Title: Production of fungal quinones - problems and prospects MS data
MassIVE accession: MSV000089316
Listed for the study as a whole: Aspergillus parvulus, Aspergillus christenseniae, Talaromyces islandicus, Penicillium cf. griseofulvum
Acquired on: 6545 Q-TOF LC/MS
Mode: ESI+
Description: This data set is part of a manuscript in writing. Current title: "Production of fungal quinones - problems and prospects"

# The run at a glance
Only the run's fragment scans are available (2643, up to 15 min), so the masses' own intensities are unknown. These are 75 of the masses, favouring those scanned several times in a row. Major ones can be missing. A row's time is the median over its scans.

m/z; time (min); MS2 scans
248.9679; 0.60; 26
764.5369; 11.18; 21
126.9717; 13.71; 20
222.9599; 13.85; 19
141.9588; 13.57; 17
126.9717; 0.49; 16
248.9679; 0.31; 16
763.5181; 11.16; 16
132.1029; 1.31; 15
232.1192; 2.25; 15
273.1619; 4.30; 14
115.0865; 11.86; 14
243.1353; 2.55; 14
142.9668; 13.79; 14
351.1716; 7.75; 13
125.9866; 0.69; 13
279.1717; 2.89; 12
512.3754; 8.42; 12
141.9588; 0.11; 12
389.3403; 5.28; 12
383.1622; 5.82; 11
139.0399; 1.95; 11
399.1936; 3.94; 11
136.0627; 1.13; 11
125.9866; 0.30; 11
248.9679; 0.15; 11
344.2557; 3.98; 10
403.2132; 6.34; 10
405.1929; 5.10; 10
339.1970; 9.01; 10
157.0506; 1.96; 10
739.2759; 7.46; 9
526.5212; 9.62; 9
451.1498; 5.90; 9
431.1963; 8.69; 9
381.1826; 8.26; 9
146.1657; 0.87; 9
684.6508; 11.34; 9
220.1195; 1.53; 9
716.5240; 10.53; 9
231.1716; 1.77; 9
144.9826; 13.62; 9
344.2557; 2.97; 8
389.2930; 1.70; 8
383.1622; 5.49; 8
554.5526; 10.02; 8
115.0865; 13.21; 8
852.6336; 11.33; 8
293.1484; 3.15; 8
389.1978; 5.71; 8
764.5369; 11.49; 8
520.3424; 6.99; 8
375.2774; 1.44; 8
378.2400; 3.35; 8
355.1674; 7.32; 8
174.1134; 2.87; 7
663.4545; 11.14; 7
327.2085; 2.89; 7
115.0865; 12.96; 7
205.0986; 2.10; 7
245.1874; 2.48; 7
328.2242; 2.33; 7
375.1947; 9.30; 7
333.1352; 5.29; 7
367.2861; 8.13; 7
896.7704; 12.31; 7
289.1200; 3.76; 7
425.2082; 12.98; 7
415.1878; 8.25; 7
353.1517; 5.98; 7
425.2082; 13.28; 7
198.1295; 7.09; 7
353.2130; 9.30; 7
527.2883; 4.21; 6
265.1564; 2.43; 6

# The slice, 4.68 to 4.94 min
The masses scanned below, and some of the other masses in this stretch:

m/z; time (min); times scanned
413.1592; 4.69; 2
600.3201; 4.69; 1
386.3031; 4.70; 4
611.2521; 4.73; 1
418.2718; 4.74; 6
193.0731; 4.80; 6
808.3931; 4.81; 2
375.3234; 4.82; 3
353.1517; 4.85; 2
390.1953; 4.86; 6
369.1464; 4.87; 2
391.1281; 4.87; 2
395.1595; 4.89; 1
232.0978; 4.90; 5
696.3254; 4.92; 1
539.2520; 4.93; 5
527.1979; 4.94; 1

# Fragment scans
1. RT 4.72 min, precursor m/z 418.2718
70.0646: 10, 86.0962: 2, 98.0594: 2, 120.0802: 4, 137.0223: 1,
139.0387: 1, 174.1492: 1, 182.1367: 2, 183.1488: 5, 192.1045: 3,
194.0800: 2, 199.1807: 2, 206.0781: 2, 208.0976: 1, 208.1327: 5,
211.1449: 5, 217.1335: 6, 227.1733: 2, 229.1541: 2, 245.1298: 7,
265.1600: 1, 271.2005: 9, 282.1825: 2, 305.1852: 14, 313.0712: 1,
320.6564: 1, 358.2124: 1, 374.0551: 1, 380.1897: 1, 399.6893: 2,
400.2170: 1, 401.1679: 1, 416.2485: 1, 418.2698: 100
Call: Tentative composition C23H36N3O4+.
Peak formulas, by exact mass: m/z 418.2698 precursor | m/z 358.2124 C20H28N3O3+ | m/z 305.1852 C17H25N2O3+ | m/z 271.2005 C14H27N2O3+ | m/z 229.1541 C11H21N2O3+ | m/z 227.1733 C12H23N2O2+ | m/z 217.1335 C13H17N2O+ | m/z 211.1449 C11H19N2O2+ | m/z 208.1327 C12H18NO2+ | m/z 208.0976 C11H14NO3+ | m/z 199.1807 C11H23N2O+ | m/z 194.0800 C10H12NO3+ | m/z 183.1488 C10H19N2O+ | m/z 174.1492 C9H20NO2+ | m/z 139.0387 C7H7O3+ | m/z 137.0223 C7H5O3+ | m/z 120.0802 C8H10N+ | m/z 98.0594 C5H8NO+ | m/z 86.0962 C5H12N+ | m/z 70.0646 C4H8N+

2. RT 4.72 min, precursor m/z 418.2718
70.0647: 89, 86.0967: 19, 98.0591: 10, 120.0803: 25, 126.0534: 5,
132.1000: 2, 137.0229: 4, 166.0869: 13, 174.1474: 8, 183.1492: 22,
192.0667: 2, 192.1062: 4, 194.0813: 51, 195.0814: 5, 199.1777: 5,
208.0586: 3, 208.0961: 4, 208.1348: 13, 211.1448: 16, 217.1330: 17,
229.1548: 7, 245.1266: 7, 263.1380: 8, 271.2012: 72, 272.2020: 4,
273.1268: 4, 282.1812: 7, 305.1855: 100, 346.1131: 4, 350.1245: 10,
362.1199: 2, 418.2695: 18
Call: Tentative composition C23H36N3O4+.
Peak formulas, by exact mass: m/z 418.2695 precursor | m/z 305.1855 C17H25N2O3+ | m/z 282.1812 C14H24N3O3+ | m/z 271.2012 C14H27N2O3+ | m/z 263.1380 C14H19N2O3+ | m/z 245.1266 C14H17N2O2+ | m/z 229.1548 C11H21N2O3+ | m/z 217.1330 C13H17N2O+ | m/z 211.1448 C11H19N2O2+ | m/z 194.0813 C10H12NO3+ | m/z 183.1492 C10H19N2O+ | m/z 174.1474 C9H20NO2+ | m/z 166.0869 C9H12NO2+ | m/z 137.0229 C7H5O3+ | m/z 120.0803 C8H10N+ | m/z 98.0591 C5H8NO+ | m/z 86.0967 C5H12N+ | m/z 70.0647 C4H8N+

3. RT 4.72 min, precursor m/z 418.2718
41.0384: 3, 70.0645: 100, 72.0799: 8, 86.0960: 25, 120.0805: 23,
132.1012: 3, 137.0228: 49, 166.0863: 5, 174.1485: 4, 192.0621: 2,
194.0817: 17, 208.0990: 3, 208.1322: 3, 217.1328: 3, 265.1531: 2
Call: Fragments with one fitting formula: 120.0805 C8H10N+, 86.0960 C5H12N+, 72.0799 C4H10N+, 70.0645 C4H8N+. Tentative formulas, best first: C23H36N3O4+, score 0.20.

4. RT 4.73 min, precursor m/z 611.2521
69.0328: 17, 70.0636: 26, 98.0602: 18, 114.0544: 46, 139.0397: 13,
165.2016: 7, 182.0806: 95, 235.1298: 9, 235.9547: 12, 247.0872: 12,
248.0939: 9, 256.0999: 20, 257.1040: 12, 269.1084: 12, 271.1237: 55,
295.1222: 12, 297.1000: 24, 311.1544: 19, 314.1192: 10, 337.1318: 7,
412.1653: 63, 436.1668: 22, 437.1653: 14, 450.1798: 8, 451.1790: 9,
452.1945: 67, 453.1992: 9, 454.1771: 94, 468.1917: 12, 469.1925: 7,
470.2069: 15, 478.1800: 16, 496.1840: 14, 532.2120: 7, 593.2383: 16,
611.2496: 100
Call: Mass differences fit H2O to 593.2383. Fragments with one fitting formula: 114.0544 C5H8NO2+.

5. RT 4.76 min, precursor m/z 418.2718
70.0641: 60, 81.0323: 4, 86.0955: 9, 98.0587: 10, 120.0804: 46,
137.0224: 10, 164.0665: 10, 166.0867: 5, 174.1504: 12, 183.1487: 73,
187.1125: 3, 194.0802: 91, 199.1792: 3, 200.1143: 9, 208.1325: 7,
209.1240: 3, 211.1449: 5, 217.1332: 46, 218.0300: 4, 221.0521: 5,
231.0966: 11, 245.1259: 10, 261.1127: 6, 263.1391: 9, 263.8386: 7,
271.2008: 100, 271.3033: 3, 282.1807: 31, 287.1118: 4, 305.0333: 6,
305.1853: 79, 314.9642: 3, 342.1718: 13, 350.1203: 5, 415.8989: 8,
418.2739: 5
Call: Tentative composition C23H36N3O4+.
Peak formulas, by exact mass: m/z 305.1853 C17H25N2O3+ | m/z 282.1807 C14H24N3O3+ | m/z 271.2008 C14H27N2O3+ | m/z 263.1391 C14H19N2O3+ | m/z 261.1127 C15H17O4+ | m/z 245.1259 C14H17N2O2+ | m/z 217.1332 C13H17N2O+ | m/z 211.1449 C11H19N2O2+ | m/z 208.1325 C12H18NO2+ | m/z 194.0802 C10H12NO3+ | m/z 183.1487 C10H19N2O+ | m/z 166.0867 C9H12NO2+ | m/z 164.0665 C4H10N3O4+ | m/z 137.0224 C7H5O3+ | m/z 120.0804 C8H10N+ | m/z 98.0587 C5H8NO+ | m/z 86.0955 C5H12N+ | m/z 70.0641 C4H8N+

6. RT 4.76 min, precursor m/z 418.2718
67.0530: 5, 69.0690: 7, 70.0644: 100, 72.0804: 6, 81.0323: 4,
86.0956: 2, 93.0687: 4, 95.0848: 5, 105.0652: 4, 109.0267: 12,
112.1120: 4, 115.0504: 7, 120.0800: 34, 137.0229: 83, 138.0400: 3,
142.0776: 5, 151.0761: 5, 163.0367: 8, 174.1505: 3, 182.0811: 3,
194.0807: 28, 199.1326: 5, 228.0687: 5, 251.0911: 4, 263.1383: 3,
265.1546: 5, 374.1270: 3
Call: Fragments with one fitting formula: 120.0800 C8H10N+, 95.0848 C7H11+, 72.0804 C4H10N+, 70.0644 C4H8N+, 69.0690 C5H9+. Tentative formulas, best first: C23H36N3O4+, score 0.16.

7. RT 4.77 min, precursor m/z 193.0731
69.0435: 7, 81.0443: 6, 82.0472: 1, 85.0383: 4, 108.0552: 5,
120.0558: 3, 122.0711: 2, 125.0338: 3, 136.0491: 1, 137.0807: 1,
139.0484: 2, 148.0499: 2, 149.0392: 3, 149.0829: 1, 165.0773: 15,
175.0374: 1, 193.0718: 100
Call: Composition C8H9N4O2+; not identified further. May be an in-source fragment.
Peak formulas, by exact mass: m/z 193.0718 precursor | m/z 165.0773 C7H9N4O+ | m/z 149.0829 C7H9N4+ | m/z 148.0499 C7H6N3O+ | m/z 136.0491 C6H6N3O+ | m/z 125.0338 C5H5N2O2+ | m/z 122.0711 C6H8N3+ | m/z 120.0558 C6H6N3+ | m/z 108.0552 C5H6N3+ | m/z 85.0383 C3H5N2O+ | m/z 81.0443 C4H5N2+ | m/z 69.0435 C3H5N2+

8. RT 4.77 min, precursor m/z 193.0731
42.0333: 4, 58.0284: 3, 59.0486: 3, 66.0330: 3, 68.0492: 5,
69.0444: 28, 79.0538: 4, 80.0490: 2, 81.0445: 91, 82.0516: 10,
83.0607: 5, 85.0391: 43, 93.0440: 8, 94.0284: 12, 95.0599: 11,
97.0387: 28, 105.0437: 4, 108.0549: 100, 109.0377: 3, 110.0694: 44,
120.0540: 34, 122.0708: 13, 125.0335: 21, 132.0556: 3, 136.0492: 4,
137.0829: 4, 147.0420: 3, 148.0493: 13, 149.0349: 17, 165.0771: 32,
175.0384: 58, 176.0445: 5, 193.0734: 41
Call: Composition C8H9N4O2+; not identified further. May be an in-source fragment.
Peak formulas, by exact mass: m/z 193.0734 precursor | m/z 165.0771 C7H9N4O+ | m/z 149.0349 C7H5N2O2+ | m/z 148.0493 C7H6N3O+ | m/z 137.0829 C6H9N4+ | m/z 136.0492 C6H6N3O+ | m/z 125.0335 C5H5N2O2+ | m/z 122.0708 C6H8N3+ | m/z 108.0549 C5H6N3+ | m/z 105.0437 C6H5N2+ | m/z 97.0387 C4H5N2O+ | m/z 95.0599 C5H7N2+ | m/z 94.0284 C5H4NO+ | m/z 93.0440 C5H5N2+ | m/z 85.0391 C3H5N2O+ | m/z 83.0607 C4H7N2+ | m/z 81.0445 C4H5N2+ | m/z 69.0444 C3H5N2+ | m/z 68.0492 C4H6N+

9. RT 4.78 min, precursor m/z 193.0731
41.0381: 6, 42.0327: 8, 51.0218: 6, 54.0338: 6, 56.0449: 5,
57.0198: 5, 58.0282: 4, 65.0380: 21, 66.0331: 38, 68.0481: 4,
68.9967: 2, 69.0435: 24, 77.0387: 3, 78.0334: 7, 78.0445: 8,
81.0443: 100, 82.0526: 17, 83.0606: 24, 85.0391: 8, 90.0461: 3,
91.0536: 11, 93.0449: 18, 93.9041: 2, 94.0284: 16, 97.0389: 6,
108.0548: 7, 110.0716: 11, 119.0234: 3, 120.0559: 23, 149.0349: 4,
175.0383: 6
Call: Composition C8H9N4O2+; not identified further. May be an in-source fragment.
Peak formulas, by exact mass: m/z 120.0559 C6H6N3+ | m/z 110.0716 C5H8N3+ | m/z 108.0548 C5H6N3+ | m/z 97.0389 C4H5N2O+ | m/z 94.0284 C5H4NO+ | m/z 93.0449 C5H5N2+ | m/z 85.0391 C3H5N2O+ | m/z 83.0606 C4H7N2+ | m/z 81.0443 C4H5N2+ | m/z 78.0334 C5H4N+ | m/z 69.0435 C3H5N2+ | m/z 66.0331 C4H4N+ | m/z 65.0380 C5H5+ | m/z 58.0282 C2H4NO+ | m/z 54.0338 C3H4N+ | m/z 51.0218 C4H3+ | m/z 42.0327 C2H4N+ | m/z 41.0381 C3H5+

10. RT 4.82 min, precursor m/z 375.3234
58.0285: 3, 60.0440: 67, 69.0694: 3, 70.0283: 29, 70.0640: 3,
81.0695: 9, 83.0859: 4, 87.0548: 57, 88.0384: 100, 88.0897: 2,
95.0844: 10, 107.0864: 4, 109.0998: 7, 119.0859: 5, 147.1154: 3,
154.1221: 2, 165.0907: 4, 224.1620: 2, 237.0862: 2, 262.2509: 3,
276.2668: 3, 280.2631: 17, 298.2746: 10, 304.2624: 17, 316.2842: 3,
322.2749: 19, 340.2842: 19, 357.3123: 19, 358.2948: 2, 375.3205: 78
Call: Likely formula C20H42N2O4 ([M+H]+, ion C20H43N2O4+).
Peak formulas, by exact mass: m/z 375.3205 precursor | m/z 357.3123 C20H41N2O3+ | m/z 340.2842 C20H38NO3+ | m/z 322.2749 C20H36NO2+ | m/z 304.2624 C20H34NO+ | m/z 298.2746 C18H36NO2+ | m/z 280.2631 C18H34NO+ | m/z 119.0859 C9H11+ | m/z 109.0998 C8H13+ | m/z 95.0844 C7H11+ | m/z 88.0384 C3H6NO2+ | m/z 87.0548 C3H7N2O+ | m/z 83.0859 C6H11+ | m/z 81.0695 C6H9+ | m/z 70.0283 C3H4NO+ | m/z 60.0440 C2H6NO+

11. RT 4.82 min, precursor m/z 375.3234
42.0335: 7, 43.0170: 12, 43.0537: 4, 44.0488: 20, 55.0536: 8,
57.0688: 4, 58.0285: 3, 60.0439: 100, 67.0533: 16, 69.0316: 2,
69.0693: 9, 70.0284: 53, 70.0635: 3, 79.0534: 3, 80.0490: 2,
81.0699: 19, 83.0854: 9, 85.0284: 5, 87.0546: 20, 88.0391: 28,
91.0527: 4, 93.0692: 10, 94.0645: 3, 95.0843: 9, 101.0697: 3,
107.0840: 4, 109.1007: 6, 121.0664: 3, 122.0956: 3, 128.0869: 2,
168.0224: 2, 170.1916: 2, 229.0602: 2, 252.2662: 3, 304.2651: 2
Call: Likely formula C20H42N2O4 ([M+H]+, ion C20H43N2O4+).
Peak formulas, by exact mass: m/z 109.1007 C8H13+ | m/z 95.0843 C7H11+ | m/z 93.0692 C7H9+ | m/z 88.0391 C3H6NO2+ | m/z 87.0546 C3H7N2O+ | m/z 85.0284 C4H5O2+ | m/z 83.0854 C6H11+ | m/z 81.0699 C6H9+ | m/z 70.0284 C3H4NO+ | m/z 69.0693 C5H9+ | m/z 67.0533 C5H7+ | m/z 60.0439 C2H6NO+ | m/z 55.0536 C4H7+ | m/z 44.0488 C2H6N+ | m/z 43.0170 C2H3O+ | m/z 42.0335 C2H4N+

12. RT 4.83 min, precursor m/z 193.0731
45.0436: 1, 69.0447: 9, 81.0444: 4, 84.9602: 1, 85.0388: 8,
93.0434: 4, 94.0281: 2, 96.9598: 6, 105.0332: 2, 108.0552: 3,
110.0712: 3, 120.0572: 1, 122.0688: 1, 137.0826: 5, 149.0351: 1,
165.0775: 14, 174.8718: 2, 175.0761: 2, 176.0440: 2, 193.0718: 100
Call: Composition C8H9N4O2+; not identified further.
Peak formulas, by exact mass: m/z 193.0718 precursor | m/z 176.0440 C8H6N3O2+ | m/z 165.0775 C7H9N4O+ | m/z 137.0826 C6H9N4+ | m/z 110.0712 C5H8N3+ | m/z 108.0552 C5H6N3+ | m/z 94.0281 C5H4NO+ | m/z 93.0434 C5H5N2+ | m/z 85.0388 C3H5N2O+ | m/z 81.0444 C4H5N2+ | m/z 69.0447 C3H5N2+

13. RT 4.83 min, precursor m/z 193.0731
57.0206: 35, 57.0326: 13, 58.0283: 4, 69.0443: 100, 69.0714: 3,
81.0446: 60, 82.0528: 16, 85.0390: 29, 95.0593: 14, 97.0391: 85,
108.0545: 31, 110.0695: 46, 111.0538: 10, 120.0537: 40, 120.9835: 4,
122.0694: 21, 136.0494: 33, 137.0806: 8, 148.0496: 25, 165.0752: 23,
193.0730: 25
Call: Composition C8H9N4O2+; not identified further.
Peak formulas, by exact mass: m/z 193.0730 precursor | m/z 148.0496 C7H6N3O+ | m/z 137.0806 C6H9N4+ | m/z 136.0494 C6H6N3O+ | m/z 111.0538 C5H7N2O+ | m/z 108.0545 C5H6N3+ | m/z 97.0391 C4H5N2O+ | m/z 95.0593 C5H7N2+ | m/z 85.0390 C3H5N2O+ | m/z 81.0446 C4H5N2+ | m/z 69.0443 C3H5N2+ | m/z 57.0326 C3H5O+

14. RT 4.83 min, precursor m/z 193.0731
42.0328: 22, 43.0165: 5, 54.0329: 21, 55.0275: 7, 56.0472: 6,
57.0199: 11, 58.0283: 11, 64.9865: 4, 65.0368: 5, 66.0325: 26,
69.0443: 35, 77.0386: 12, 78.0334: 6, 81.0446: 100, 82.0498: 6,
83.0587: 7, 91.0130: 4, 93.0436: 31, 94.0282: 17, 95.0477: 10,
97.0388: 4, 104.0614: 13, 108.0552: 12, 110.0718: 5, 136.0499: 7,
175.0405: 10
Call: Composition C8H9N4O2+; not identified further. May be an in-source fragment.
Peak formulas, by exact mass: m/z 136.0499 C6H6N3O+ | m/z 110.0718 C5H8N3+ | m/z 108.0552 C5H6N3+ | m/z 94.0282 C5H4NO+ | m/z 93.0436 C5H5N2+ | m/z 81.0446 C4H5N2+ | m/z 78.0334 C5H4N+ | m/z 77.0386 C6H5+ | m/z 69.0443 C3H5N2+ | m/z 66.0325 C4H4N+ | m/z 58.0283 C2H4NO+ | m/z 54.0329 C3H4N+ | m/z 42.0328 C2H4N+

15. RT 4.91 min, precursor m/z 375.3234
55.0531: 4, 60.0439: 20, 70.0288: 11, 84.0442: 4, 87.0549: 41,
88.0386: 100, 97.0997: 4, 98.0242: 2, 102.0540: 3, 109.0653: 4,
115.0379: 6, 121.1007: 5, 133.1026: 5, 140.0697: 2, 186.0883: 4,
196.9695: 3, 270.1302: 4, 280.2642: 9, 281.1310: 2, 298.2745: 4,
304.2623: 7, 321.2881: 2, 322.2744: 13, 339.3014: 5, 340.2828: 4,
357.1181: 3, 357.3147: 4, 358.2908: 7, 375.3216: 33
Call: Likely formula C20H42N2O4 ([M+H]+, ion C20H43N2O4+).
Peak formulas, by exact mass: m/z 375.3216 precursor | m/z 339.3014 C20H39N2O2+ | m/z 322.2744 C20H36NO2+ | m/z 304.2623 C20H34NO+ | m/z 280.2642 C18H34NO+ | m/z 121.1007 C9H13+ | m/z 115.0379 C5H7O3+ | m/z 88.0386 C3H6NO2+ | m/z 87.0549 C3H7N2O+ | m/z 84.0442 C4H6NO+ | m/z 70.0288 C3H4NO+ | m/z 60.0439 C2H6NO+ | m/z 55.0531 C4H7+

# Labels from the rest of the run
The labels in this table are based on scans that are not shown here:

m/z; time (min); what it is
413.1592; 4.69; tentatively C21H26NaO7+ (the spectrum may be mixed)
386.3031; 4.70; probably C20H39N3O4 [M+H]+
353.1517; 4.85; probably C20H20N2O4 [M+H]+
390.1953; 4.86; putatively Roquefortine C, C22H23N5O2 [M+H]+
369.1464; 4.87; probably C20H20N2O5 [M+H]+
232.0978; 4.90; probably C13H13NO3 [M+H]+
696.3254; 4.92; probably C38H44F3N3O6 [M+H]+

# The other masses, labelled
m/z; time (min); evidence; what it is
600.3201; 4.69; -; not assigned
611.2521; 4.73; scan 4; not assigned
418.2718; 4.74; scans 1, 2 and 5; tentatively C23H36N3O4+
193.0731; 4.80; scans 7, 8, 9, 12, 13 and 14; C8H9N4O2+
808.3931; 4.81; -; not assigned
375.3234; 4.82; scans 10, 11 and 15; probably C20H42N2O4 [M+H]+
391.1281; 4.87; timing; probably [M+Na]+ of the molecule that gives 369.1464 (C20H20N2O5)
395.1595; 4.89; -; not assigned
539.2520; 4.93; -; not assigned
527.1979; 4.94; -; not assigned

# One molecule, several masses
- At 4.87 min, 2 masses probably come from one molecule, C20H20N2O5: 369.1464 [M+H]+ and 391.1281 [M+Na]+.